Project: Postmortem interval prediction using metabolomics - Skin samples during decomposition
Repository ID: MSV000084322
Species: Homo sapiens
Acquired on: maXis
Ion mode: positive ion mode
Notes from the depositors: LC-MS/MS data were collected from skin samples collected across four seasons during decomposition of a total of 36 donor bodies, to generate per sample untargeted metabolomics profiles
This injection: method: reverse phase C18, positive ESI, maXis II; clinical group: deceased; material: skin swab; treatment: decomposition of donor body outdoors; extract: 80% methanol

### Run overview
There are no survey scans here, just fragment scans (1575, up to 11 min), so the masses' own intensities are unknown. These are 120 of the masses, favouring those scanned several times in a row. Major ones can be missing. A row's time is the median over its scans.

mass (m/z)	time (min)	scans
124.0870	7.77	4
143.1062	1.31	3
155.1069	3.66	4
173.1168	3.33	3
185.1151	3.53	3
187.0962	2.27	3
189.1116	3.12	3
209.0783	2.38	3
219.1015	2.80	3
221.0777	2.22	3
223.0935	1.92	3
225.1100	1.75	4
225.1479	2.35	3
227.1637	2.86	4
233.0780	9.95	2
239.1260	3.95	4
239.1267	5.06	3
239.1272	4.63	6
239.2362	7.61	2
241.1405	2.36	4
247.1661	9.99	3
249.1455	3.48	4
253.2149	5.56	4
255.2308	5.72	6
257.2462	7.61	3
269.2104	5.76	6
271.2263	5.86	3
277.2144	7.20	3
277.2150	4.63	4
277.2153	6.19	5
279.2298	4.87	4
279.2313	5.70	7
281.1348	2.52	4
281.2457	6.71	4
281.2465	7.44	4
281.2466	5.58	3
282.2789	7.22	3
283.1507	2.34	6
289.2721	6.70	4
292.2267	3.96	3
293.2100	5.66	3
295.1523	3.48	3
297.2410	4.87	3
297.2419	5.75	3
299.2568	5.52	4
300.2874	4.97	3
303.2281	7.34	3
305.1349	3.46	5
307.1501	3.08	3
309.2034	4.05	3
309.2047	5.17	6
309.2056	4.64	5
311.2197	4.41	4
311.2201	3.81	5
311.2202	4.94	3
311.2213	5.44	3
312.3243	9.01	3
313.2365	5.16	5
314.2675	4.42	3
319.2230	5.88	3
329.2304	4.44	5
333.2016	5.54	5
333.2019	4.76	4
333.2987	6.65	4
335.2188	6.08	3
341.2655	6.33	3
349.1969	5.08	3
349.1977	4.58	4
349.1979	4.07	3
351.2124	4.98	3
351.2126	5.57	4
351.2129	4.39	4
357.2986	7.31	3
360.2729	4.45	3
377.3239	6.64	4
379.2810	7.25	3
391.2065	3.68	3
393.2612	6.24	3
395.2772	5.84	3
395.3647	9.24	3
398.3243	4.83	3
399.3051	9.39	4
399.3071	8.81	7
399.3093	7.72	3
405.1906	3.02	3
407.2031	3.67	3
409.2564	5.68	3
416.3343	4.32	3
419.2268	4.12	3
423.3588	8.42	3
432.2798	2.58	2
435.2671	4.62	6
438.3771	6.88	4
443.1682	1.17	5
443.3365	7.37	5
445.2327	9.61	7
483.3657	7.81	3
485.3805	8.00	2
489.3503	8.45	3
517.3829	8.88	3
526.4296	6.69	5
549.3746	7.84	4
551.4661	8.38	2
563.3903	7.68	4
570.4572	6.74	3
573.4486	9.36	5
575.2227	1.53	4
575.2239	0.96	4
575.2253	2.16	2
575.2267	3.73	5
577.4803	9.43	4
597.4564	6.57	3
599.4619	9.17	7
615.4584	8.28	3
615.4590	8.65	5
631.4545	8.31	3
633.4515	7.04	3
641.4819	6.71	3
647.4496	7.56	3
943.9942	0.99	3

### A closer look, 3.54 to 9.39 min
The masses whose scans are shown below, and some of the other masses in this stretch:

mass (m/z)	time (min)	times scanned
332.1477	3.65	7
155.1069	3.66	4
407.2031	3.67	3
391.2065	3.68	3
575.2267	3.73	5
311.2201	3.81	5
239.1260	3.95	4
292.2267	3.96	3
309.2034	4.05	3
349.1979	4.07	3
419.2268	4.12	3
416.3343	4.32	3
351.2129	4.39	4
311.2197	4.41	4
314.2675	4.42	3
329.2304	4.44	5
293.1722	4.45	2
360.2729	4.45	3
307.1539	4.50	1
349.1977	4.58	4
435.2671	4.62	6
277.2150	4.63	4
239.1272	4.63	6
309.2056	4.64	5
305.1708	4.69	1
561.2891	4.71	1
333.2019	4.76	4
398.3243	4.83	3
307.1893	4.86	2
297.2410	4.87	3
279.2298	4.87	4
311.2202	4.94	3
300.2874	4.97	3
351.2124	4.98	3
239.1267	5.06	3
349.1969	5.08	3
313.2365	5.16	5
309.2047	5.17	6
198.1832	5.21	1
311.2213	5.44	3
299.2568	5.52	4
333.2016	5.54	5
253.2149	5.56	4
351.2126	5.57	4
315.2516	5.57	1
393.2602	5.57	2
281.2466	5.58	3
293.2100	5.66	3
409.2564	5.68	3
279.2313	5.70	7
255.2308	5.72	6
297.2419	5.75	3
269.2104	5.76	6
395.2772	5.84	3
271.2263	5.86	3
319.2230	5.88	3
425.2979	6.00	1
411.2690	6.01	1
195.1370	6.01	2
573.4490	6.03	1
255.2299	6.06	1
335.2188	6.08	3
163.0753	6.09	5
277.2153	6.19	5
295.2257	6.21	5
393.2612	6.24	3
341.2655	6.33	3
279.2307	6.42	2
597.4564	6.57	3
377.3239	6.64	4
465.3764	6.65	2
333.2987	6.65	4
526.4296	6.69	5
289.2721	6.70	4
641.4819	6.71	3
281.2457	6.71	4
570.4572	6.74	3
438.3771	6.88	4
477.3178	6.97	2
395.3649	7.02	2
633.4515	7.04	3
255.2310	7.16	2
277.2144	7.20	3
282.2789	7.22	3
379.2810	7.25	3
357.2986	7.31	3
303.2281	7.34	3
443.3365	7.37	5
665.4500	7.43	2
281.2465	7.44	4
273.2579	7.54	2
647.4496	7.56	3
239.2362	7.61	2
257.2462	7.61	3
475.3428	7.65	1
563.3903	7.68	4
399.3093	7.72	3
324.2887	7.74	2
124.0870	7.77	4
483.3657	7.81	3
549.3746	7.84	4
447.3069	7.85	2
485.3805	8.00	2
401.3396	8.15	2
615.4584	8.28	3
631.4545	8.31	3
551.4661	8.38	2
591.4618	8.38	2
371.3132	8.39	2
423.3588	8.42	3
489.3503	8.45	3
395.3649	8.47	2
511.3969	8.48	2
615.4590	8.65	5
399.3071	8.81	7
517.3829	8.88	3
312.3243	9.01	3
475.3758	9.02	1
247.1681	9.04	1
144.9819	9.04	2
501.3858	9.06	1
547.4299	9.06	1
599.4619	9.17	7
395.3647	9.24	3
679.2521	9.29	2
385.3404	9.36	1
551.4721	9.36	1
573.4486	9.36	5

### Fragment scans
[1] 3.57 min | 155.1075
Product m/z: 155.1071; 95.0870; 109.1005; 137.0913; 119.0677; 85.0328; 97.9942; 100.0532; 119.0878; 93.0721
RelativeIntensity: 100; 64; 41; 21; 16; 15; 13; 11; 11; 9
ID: Likely formula C9H14O2 ([M+H]+, ion C9H15O2+). Estimated probability 0.84.
Possible structures for C9H14O2 [M+H]+ (probability): Godecke, O=C1CC2(CCCCC2)CO1: 0.43; Octahydrocoumarin, trans-(-)-, O=C1CCC2CCCCC2O1: 0.06; 5-hydroxy-1-methylbicyclo[3.2.1]octan-6-one, CC12CCCC(O)(C1)C(=O)C2: 0.05; not listed: 0.46
Peak formulas, by exact mass: m/z 95.0870 C7H11+ loss of C2H4O2; m/z 109.1005 C8H13+ loss of CH2O2; m/z 155.1071 C9H15O2+ precursor

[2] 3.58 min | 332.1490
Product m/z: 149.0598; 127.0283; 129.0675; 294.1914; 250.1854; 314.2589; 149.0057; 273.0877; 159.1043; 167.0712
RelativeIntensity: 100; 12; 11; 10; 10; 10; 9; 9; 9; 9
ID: Composition C18H22NO5+; not identified further. A better scan would help confirm this. Estimated probability 0.96.
Peak formulas, by exact mass: m/z 149.0598 C9H9O2+; m/z 167.0712 C9H11O3+

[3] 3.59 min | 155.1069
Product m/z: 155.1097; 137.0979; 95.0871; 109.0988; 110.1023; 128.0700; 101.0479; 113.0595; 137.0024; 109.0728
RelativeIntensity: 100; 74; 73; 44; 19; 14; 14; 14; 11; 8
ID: Precursor loses H2O to 137.0979, C3H6 to 113.0595, C2H4O2 to 95.0871. Small ions: 137.0979 C9H13O+, 95.0871 C7H11+. No confident formula. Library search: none.

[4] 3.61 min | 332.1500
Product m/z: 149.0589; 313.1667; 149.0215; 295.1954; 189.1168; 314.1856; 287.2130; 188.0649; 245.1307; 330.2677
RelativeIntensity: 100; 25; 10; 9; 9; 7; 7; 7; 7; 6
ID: Composition C18H22NO5+; not identified further. A better scan would help confirm this. Estimated probability 0.92.
Peak formulas, by exact mass: m/z 149.0589 C9H9O2+

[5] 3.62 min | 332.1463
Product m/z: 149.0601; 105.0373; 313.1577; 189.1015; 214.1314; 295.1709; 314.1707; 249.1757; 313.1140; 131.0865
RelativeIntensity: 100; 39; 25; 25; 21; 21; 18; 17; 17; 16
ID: Composition C18H22NO5+; not identified further. A better scan would help confirm this. Some main peaks are unassigned, so the spectrum may be mixed.

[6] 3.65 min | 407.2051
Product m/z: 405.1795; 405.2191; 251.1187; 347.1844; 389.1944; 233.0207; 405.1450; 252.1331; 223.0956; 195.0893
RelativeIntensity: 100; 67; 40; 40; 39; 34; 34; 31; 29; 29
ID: Precursor loses H2O to 389.1944, C2H4O2 to 347.1844. No confident formula. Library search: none.

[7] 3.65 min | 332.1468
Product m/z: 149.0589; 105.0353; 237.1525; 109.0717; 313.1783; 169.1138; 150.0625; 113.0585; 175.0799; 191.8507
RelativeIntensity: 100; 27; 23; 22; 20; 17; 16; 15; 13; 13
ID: Composition C18H22NO5+; not identified further. A better scan would help confirm this. Estimated probability 0.91.
Peak formulas, by exact mass: m/z 105.0353 C7H5O+; m/z 113.0585 C6H9O2+; m/z 149.0589 C9H9O2+

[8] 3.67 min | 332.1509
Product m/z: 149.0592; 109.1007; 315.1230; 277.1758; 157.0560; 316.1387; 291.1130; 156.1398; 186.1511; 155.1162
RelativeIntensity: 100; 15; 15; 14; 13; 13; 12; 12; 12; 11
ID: Composition C18H22NO5+; not identified further. A better scan would help confirm this. Estimated probability 0.94.
Peak formulas, by exact mass: m/z 109.1007 C8H13+; m/z 149.0592 C9H9O2+; m/z 315.1230 C18H19O5+ loss of NH3

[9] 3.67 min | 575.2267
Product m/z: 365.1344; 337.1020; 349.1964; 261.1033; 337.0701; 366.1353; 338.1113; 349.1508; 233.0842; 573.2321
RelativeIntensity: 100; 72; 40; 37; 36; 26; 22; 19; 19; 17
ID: Likely formula C31H36O9 ([M+Na]+, ion C31H36NaO9+). A better scan would help confirm this. Estimated probability 0.73.
Peak formulas, by exact mass: m/z 337.1020 C18H18NaO5+; m/z 365.1344 C20H22NaO5+

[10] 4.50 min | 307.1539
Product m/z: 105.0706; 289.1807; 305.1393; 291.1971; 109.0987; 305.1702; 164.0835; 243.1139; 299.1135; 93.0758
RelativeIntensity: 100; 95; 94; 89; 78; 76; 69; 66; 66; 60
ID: Tentative composition C17H23O5+. This spectrum alone may not be enough to confirm it. Some main peaks are unassigned, so the spectrum may be mixed.

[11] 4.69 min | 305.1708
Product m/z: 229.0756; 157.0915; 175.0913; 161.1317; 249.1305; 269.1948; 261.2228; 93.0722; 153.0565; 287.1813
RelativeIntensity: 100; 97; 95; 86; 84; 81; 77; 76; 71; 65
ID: Precursor loses HCl to 269.1948. No confident formula. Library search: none.

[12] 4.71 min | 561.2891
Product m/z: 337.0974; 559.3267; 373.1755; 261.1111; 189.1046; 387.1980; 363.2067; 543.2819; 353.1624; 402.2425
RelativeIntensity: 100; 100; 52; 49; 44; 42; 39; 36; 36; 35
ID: Precursor loses H2O to 543.2819. No confident formula. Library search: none.

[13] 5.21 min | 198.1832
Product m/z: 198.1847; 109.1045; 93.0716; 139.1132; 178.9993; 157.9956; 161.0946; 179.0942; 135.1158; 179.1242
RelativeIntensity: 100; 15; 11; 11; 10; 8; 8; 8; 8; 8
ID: No confident formula. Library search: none.

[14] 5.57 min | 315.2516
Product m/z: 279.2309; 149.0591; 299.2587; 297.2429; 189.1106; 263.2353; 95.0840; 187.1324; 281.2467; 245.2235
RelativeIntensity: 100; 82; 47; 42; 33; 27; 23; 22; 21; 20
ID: Likely formula C18H34O4 ([M+H]+, ion C18H35O4+).

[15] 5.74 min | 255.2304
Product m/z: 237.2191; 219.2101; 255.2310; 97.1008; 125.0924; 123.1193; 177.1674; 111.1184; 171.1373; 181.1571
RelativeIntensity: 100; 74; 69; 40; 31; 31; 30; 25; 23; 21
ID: Composition C16H31O2+; not identified further. Estimated probability 0.99.
Peak formulas, by exact mass: m/z 97.1008 C7H13+; m/z 111.1184 C8H15+; m/z 171.1373 C10H19O2+ loss of C6H12; m/z 181.1571 C12H21O+ loss of C4H10O; m/z 219.2101 C16H27+ loss of 2 H2O; m/z 237.2191 C16H29O+ loss of H2O; m/z 255.2310 C16H31O2+ precursor

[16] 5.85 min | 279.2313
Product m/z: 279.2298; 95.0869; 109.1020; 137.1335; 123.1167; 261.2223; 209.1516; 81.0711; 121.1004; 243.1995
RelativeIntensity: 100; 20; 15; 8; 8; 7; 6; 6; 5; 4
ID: Composition C18H31O2+; not identified further. Estimated probability 1.00.
Peak formulas, by exact mass: m/z 81.0711 C6H9+; m/z 95.0869 C7H11+; m/z 109.1020 C8H13+; m/z 121.1004 C9H13+; m/z 123.1167 C9H15+; m/z 137.1335 C10H17+; m/z 209.1516 C13H21O2+ loss of C5H10; m/z 261.2223 C18H29O+ loss of H2O; m/z 279.2298 C18H31O2+ precursor

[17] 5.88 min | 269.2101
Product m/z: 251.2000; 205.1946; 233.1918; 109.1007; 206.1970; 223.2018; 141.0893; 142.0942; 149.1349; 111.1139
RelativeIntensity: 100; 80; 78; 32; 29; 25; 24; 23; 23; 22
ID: Composition C16H29O3+; not identified further. Estimated probability 0.95.
Possible structures for C16H28O3 [M+H]+ (probability): 2-hydroxy-2,2-bis(3-methylcyclohexyl)acetic acid, CC1CCCC(C(O)(C(=O)O)C2CCCC(C)C2)C1: 0.09; 2-hydroxy-2,2-bis(4-methylcyclohexyl)acetic acid, CC1CCC(C(O)(C(=O)O)C2CCC(C)CC2)CC1: 0.03; not listed: 0.88
Peak formulas, by exact mass: m/z 109.1007 C8H13+; m/z 141.0893 C8H13O2+; m/z 205.1946 C15H25+ loss of CH2O2 + H2O; m/z 233.1918 C16H25O+ loss of 2 H2O; m/z 251.2000 C16H27O2+ loss of H2O

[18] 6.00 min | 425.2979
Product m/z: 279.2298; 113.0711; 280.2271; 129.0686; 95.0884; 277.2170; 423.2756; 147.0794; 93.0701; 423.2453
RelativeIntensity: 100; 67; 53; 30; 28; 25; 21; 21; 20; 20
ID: Formula candidates: C23H41N2O5+, score 0.43. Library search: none.

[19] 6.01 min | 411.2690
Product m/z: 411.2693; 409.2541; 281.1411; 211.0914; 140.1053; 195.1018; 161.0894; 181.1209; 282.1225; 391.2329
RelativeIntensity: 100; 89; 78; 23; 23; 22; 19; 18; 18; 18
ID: No confident formula. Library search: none.

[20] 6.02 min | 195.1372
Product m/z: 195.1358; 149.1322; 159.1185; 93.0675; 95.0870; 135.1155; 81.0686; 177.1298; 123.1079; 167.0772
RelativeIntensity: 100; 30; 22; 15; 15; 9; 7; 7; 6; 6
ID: Composition C12H19O2+; not identified further. Estimated probability 0.99.
Peak formulas, by exact mass: m/z 81.0686 C6H9+; m/z 95.0870 C7H11+; m/z 135.1155 C10H15+ loss of C2H4O2; m/z 149.1322 C11H17+ loss of CH2O2; m/z 159.1185 C12H15+ loss of 2 H2O; m/z 195.1358 C12H19O2+ precursor

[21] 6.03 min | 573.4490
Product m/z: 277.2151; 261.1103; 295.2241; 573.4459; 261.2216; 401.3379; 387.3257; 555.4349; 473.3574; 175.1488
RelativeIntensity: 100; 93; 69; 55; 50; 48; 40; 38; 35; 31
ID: Tentative composition C36H61O5+. Estimated probability 0.57.
Peak formulas, by exact mass: m/z 175.1488 C13H19+; m/z 261.1103 C15H17O4+; m/z 261.2216 C18H29O+; m/z 277.2151 C18H29O2+; m/z 295.2241 C18H31O3+; m/z 387.3257 C26H43O2+; m/z 401.3379 C27H45O2+; m/z 555.4349 C36H59O4+ loss of H2O; m/z 573.4459 C36H61O5+ precursor

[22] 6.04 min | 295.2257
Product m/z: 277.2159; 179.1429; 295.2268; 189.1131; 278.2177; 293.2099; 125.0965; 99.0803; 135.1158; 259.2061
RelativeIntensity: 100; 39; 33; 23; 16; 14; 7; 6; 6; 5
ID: Composition C18H31O3+; not identified further. Estimated probability 1.00.
Peak formulas, by exact mass: m/z 99.0803 C6H11O+; m/z 125.0965 C8H13O+; m/z 135.1158 C10H15+; m/z 179.1429 C12H19O+; m/z 259.2061 C18H27O+ loss of 2 H2O; m/z 277.2159 C18H29O2+ loss of H2O; m/z 295.2268 C18H31O3+ precursor

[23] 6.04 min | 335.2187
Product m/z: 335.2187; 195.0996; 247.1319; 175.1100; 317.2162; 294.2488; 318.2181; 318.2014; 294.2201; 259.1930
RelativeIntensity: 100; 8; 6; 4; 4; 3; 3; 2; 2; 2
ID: Composition C18H32NaO4+; not identified further. This ion alone may not settle the call. Estimated probability 0.98.
Peak formulas, by exact mass: m/z 247.1319 C13H20NaO3+ loss of C5H12O; m/z 259.1930 C14H27O4+ loss of C4H5Na; m/z 335.2187 C18H32NaO4+ precursor

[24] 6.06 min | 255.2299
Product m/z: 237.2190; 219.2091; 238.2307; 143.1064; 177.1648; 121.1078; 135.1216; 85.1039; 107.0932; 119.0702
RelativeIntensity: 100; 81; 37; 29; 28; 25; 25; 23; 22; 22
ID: Tentative composition C16H31O2+.

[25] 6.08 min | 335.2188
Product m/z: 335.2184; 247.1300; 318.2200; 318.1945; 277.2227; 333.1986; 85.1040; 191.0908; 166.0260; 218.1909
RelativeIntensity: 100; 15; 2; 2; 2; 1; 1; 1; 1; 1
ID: Composition C18H32NaO4+; not identified further. This ion alone may not settle the call. Estimated probability 0.97.
Peak formulas, by exact mass: m/z 247.1300 C13H20NaO3+ loss of C5H12O; m/z 335.2184 C18H32NaO4+ precursor

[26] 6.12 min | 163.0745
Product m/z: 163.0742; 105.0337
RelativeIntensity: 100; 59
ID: Composition C10H11O2+; not identified further. Possibly formed in the source. Estimated probability 1.00.
Peak formulas, by exact mass: m/z 105.0337 C7H5O+ loss of C3H6O; m/z 163.0742 C10H11O2+ precursor

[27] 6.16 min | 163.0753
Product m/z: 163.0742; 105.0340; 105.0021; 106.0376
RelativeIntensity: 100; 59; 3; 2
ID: Composition C10H11O2+; not identified further. Possibly formed in the source. Estimated probability 1.00.
Peak formulas, by exact mass: m/z 105.0340 C7H5O+ loss of C3H6O; m/z 163.0742 C10H11O2+ precursor

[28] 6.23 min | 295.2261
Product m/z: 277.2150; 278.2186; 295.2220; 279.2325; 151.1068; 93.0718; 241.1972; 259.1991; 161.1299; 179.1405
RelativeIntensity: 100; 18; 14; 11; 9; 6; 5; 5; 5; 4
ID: Likely formula C18H30O3 ([M+H]+, ion C18H31O3+). Estimated probability 0.90.
Peak formulas, by exact mass: m/z 241.1972 C18H25+ loss of 3 H2O; m/z 277.2150 C18H29O2+ loss of H2O

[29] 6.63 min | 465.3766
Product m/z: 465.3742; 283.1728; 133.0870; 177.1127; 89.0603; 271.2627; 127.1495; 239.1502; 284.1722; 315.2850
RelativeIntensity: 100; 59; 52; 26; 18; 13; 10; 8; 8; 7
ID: Likely formula C25H52O7 ([M+H]+, ion C25H53O7+). Estimated probability 0.95.
Possible structures for C25H52O7 [M+H]+ (probability): CCCCCCCCCCCCCOCCOCCOCCOCCOCCOCCO: 0.34; CC(C)CCCCCCCCCCOCCOCCOCCOCCOCCOCCO: 0.13; not listed: 0.53
Peak formulas, by exact mass: m/z 127.1495 C9H19+; m/z 239.1502 C10H23O6+; m/z 271.2627 C17H35O2+; m/z 283.1728 C12H27O7+; m/z 465.3742 C25H53O7+ precursor

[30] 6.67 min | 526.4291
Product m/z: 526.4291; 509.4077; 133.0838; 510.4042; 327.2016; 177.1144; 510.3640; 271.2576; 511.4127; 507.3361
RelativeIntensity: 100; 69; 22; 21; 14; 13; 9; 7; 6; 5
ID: Composition C27H60NO8+; not identified further. Estimated probability 0.92. Class: Organooxygen compounds.
Peak formulas, by exact mass: m/z 327.2016 C14H31O8+; m/z 509.4077 C27H57O8+ loss of NH3; m/z 510.4042 C26H56NO8+ loss of CH4; m/z 526.4291 C27H60NO8+ precursor

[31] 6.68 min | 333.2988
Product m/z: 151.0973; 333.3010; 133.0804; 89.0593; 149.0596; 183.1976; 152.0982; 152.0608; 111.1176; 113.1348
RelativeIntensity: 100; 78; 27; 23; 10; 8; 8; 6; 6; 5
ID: Likely formula C19H40O4 ([M+H]+, ion C19H41O4+). Estimated probability 0.94. Class: Organooxygen compounds.
Possible structures for C19H40O4 [M+H]+ (probability): 2-[2-(2-tridecoxyethoxy)ethoxy]ethanol, CCCCCCCCCCCCCOCCOCCOCCO: 0.51; 2-[2-[2-(11-methyldodecoxy)ethoxy]ethoxy]ethanol, CC(C)CCCCCCCCCCOCCOCCOCCO: 0.05; not listed: 0.44
Peak formulas, by exact mass: m/z 111.1176 C8H15+; m/z 151.0973 C6H15O4+; m/z 333.3010 C19H41O4+ precursor

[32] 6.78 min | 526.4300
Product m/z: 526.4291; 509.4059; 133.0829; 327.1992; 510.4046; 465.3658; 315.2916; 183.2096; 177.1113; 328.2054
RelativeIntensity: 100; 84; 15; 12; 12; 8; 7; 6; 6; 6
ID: Likely formula C27H56O8 ([M+NH4]+, ion C27H60NO8+). Estimated probability 0.93. Class: Organooxygen compounds.
Possible structures for C27H56O8 [M+NH4]+ (probability): CC(C)CCCCCCCCCCOCCOCCOCCOCCOCCOCCOCCO: 0.15; CCCCCCCCCCCCCOCCOCCOCCOCCOCCOCCOCCO: 0.13; not listed: 0.72
Peak formulas, by exact mass: m/z 183.2096 C13H27+; m/z 327.1992 C14H31O8+; m/z 509.4059 C27H57O8+ loss of NH3; m/z 510.4046 C26H56NO8+ loss of CH4; m/z 526.4291 C27H60NO8+ precursor

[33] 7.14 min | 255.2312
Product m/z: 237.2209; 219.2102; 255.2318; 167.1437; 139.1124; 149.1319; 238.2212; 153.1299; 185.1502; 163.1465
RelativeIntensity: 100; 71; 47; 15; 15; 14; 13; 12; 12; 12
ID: Composition C16H31O2+; not identified further. Estimated probability 1.00.
Peak formulas, by exact mass: m/z 139.1124 C9H15O+; m/z 167.1437 C11H19O+ loss of C5H12O; m/z 219.2102 C16H27+ loss of 2 H2O; m/z 237.2209 C16H29O+ loss of H2O; m/z 255.2318 C16H31O2+ precursor

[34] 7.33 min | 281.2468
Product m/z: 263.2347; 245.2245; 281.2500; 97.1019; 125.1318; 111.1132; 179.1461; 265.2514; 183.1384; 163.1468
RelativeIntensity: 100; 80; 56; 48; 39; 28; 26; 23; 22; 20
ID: Composition C18H33O2+; not identified further. Estimated probability 0.99.
Peak formulas, by exact mass: m/z 97.1019 C7H13+; m/z 125.1318 C9H17+; m/z 163.1468 C12H19+; m/z 183.1384 C11H19O2+ loss of C7H14; m/z 245.2245 C18H29+ loss of 2 H2O; m/z 263.2347 C18H31O+ loss of H2O; m/z 281.2500 C18H33O2+ precursor

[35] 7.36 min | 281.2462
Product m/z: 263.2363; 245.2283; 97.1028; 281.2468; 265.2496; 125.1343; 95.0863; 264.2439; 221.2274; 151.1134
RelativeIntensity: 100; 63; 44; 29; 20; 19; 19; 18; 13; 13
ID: Composition C18H33O2+; not identified further. Estimated probability 1.00. Class: Fatty Acyls.
Peak formulas, by exact mass: m/z 95.0863 C7H11+; m/z 97.1028 C7H13+; m/z 125.1343 C9H17+; m/z 151.1134 C10H15O+; m/z 221.2274 C16H29+ loss of C2H4O2; m/z 245.2283 C18H29+ loss of 2 H2O; m/z 263.2363 C18H31O+ loss of H2O; m/z 281.2468 C18H33O2+ precursor

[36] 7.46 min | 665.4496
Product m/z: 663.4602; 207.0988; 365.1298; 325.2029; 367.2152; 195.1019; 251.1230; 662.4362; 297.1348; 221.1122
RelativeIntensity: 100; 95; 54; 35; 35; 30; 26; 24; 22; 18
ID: No confident formula. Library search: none.

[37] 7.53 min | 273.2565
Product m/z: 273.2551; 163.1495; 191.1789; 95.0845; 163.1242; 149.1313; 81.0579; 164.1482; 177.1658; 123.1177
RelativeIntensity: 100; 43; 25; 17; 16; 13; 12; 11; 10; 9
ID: Composition C20H33+; not identified further. Estimated probability 0.94.
Peak formulas, by exact mass: m/z 95.0845 C7H11+; m/z 123.1177 C9H15+; m/z 149.1313 C11H17+; m/z 163.1495 C12H19+; m/z 177.1658 C13H21+ loss of C7H12; m/z 191.1789 C14H23+ loss of C6H10; m/z 273.2551 C20H33+ precursor

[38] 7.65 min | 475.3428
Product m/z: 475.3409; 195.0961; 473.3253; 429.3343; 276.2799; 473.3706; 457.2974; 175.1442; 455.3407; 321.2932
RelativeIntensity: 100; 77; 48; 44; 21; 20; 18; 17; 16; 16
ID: Precursor loses HF to 455.3407. No confident formula. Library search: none.

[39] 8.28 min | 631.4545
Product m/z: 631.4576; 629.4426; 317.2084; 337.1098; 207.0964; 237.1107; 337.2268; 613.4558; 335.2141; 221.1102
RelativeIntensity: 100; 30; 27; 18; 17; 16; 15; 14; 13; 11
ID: Tentative composition C36H64NaO7+. This spectrum alone may not be enough to confirm it.

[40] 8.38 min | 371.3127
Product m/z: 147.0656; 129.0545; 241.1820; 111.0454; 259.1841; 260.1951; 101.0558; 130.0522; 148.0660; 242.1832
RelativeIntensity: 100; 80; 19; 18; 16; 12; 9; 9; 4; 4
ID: Composition C22H43O4+; not identified further. Estimated probability 1.00.
Possible structures for C22H42O4 [M+H]+ (probability): Di(2-ethylhexyl) adipate, CCCCC(CC)COC(=O)CCCCC(=O)OCC(CC)CCCC: 0.19; Dioctyl adipate, CCCCCCCCOC(=O)CCCCC(=O)OCCCCCCCC: 0.05; not listed: 0.76
Peak formulas, by exact mass: m/z 111.0454 C6H7O2+; m/z 129.0545 C6H9O3+; m/z 147.0656 C6H11O4+; m/z 241.1820 C14H25O3+

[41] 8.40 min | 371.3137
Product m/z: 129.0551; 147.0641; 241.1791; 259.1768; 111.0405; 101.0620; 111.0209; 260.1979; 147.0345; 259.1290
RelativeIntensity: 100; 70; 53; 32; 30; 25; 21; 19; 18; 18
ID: Composition C22H43O4+; not identified further. Estimated probability 0.97.
Peak formulas, by exact mass: m/z 129.0551 C6H9O3+; m/z 147.0641 C6H11O4+; m/z 241.1791 C14H25O3+

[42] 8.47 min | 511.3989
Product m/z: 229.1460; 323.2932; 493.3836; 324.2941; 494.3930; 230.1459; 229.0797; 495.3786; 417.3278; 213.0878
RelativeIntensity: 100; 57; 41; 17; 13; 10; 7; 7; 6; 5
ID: Likely formula C30H54O6 ([M+H]+, ion C30H55O6+). Estimated probability 0.94. Class: Fatty Acyls.
Possible structures for C30H54O6 [M+H]+ (probability): CCCCCCCCC=CCCCCCCCC(=O)OCC(C)OC(=O)CCCCCCCC(=O)O (in silico): 0.05; CCCCCCCCC=CCCCCCCCC(=O)OCCCOC(=O)CCCCCCCC(=O)O (in silico): 0.05; CCCCCCCCC=CCCCCCCCC(=O)OC(C)COC(=O)CCCCCCCC(=O)O (in silico): 0.04; not listed: 0.86
Peak formulas, by exact mass: m/z 229.1460 C12H21O4+; m/z 323.2932 C21H39O2+; m/z 493.3836 C30H53O5+ loss of H2O

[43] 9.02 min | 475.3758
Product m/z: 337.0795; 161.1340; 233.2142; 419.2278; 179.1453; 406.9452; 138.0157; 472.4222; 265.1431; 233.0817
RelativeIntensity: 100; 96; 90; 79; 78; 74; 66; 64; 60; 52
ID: Tentative composition C28H52NaO4+. This ion alone may not settle the call. Some main peaks are unassigned, so the spectrum may be mixed.

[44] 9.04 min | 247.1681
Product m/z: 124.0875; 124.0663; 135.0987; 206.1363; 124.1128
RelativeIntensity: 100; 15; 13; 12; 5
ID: Tentative composition C12H19N6+. A better scan would help confirm this. Estimated probability 0.80.
Peak formulas, by exact mass: m/z 124.0875 C6H10N3+; m/z 124.1128 C8H14N+

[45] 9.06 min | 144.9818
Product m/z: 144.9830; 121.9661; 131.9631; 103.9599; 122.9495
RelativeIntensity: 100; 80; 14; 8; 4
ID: Likely inorganic or metal-containing ion. Estimated probability 0.80.

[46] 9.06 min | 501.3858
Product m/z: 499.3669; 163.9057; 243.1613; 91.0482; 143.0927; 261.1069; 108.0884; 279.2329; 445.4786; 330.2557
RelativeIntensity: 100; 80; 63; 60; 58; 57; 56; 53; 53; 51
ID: Tentative composition C30H54NaO4+. This ion alone may not settle the call.

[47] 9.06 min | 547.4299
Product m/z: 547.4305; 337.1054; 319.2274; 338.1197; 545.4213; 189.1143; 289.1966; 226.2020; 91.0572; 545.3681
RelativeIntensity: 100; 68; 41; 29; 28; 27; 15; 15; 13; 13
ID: Tentative composition C32H60NaO5+. This ion alone may not settle the call.

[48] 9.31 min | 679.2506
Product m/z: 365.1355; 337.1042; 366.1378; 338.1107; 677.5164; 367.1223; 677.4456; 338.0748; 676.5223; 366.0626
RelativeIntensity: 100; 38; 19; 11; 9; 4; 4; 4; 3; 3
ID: Formula candidates: C33H44O13P+, score 0.09. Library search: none.

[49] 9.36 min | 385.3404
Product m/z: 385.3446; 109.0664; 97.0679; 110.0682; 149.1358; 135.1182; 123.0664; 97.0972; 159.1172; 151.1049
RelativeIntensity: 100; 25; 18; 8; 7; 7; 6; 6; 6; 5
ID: Small ions: 135.1182 C10H15+, 109.0664 C7H9O+. No confident formula. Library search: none.

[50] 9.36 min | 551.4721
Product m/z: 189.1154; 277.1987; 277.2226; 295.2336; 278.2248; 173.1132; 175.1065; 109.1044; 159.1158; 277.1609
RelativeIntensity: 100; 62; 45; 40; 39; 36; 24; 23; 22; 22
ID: Tentative composition C34H63O5+. A better scan would help confirm this. Some main peaks are unassigned, so the spectrum may be mixed.

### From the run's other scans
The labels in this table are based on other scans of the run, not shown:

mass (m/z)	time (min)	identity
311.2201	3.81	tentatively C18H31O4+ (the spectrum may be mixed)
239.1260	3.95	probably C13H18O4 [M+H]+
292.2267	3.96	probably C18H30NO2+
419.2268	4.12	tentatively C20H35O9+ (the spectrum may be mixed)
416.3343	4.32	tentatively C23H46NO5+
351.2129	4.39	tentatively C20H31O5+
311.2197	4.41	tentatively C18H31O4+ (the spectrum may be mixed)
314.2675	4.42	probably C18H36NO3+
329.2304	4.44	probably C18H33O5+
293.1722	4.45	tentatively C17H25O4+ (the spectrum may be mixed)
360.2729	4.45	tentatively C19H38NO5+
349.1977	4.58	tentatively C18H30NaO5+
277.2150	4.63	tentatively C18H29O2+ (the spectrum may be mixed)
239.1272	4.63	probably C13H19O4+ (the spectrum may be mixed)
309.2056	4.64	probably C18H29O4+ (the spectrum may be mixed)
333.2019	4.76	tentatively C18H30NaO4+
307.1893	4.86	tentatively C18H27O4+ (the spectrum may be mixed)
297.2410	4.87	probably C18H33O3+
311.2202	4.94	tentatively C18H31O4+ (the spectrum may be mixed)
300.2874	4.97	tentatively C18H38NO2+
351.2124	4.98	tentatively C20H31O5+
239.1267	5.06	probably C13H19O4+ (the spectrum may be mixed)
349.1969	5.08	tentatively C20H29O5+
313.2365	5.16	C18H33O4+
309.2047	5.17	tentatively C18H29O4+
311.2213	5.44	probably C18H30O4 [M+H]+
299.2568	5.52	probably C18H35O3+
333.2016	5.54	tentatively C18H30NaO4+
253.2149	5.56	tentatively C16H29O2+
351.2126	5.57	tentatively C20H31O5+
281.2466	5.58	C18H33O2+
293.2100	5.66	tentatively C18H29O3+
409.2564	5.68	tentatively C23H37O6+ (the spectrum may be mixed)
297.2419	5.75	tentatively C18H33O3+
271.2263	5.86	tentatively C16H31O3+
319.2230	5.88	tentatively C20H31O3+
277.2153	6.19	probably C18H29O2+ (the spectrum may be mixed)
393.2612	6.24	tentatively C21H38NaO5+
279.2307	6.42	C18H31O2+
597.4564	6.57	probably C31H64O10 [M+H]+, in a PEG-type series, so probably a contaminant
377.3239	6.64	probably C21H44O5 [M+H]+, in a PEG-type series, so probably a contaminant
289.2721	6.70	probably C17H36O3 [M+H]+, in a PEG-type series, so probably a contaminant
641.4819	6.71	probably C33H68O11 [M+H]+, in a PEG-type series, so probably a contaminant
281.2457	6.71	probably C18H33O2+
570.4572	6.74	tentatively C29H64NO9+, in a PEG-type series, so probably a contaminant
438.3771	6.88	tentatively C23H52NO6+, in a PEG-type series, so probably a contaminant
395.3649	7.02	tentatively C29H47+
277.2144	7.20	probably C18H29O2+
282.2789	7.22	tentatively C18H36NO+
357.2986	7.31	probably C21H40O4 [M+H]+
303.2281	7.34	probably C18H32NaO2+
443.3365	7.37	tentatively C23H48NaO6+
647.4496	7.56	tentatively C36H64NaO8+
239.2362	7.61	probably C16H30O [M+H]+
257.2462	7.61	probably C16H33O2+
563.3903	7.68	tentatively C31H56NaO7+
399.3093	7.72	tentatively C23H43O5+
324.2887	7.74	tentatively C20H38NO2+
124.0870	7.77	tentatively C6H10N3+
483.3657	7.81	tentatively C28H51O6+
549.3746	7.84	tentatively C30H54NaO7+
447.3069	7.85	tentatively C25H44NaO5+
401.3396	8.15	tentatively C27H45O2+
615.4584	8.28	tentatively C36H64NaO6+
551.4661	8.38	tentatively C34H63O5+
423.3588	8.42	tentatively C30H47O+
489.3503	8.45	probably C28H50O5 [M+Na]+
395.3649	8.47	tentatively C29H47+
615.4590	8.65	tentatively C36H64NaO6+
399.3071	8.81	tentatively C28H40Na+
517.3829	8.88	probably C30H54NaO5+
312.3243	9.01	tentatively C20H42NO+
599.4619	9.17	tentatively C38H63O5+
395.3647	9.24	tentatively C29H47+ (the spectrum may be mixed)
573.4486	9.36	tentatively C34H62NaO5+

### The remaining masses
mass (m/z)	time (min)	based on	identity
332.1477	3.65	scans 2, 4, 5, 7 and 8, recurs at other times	probably C18H22NO5+ (perhaps background, or a peak's tail)
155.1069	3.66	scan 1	probably C9H14O2 [M+H]+
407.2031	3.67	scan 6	unknown
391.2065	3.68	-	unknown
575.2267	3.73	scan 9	probably C31H36O9 [M+Na]+
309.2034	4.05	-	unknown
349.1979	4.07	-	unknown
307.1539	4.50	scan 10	tentatively C17H23O5+ (the spectrum may be mixed)
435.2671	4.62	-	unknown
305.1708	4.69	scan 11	unknown
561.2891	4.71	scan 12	unknown
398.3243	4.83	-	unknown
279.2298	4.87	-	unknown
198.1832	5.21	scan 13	unknown
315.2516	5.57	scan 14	probably C18H34O4 [M+H]+
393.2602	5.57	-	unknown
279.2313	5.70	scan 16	C18H31O2+
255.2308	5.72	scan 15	C16H31O2+
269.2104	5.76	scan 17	C16H29O3+
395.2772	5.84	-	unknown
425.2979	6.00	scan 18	unknown
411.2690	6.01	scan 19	unknown
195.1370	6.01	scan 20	C12H19O2+
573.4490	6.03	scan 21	tentatively C36H61O5+
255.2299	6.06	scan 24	tentatively C16H31O2+
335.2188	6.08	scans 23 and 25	probably C18H32NaO4+
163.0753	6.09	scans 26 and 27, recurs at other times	C10H11O2+ (perhaps background, or a peak's tail)
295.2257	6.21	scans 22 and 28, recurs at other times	probably C18H30O3 [M+H]+ (perhaps background, or a peak's tail)
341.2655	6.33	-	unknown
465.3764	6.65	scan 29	probably C25H52O7 [M+H]+, in a PEG-type series, so probably a contaminant
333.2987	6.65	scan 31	probably C19H40O4 [M+H]+, in a PEG-type series, so probably a contaminant
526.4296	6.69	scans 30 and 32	probably C27H56O8 [M+NH4]+, in a PEG-type series, so probably a contaminant
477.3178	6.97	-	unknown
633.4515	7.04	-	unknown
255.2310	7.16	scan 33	C16H31O2+
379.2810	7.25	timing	probably [M+Na]+ of the molecule that gives 357.2986 (C21H40O4)
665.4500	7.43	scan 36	unknown
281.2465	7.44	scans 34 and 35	C18H33O2+
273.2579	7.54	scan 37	C20H33+
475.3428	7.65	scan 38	unknown
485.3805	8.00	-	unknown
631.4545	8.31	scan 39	tentatively C36H64NaO7+
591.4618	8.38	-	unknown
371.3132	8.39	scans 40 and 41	C22H43O4+
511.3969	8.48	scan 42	probably C30H54O6 [M+H]+
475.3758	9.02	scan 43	tentatively C28H52NaO4+ (the spectrum may be mixed)
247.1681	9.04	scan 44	tentatively C12H19N6+
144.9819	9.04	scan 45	probably an inorganic or metal-containing ion
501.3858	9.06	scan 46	tentatively C30H54NaO4+
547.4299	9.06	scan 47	tentatively C32H60NaO5+
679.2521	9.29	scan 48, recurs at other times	unknown (perhaps background, or a peak's tail)
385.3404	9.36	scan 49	unknown
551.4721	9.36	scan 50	tentatively C34H63O5+ (the spectrum may be mixed)

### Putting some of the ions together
- At 7.31 min, 2 masses probably come from one molecule, C21H40O4: 357.2986 [M+H]+ and 379.2810 [M+Na]+.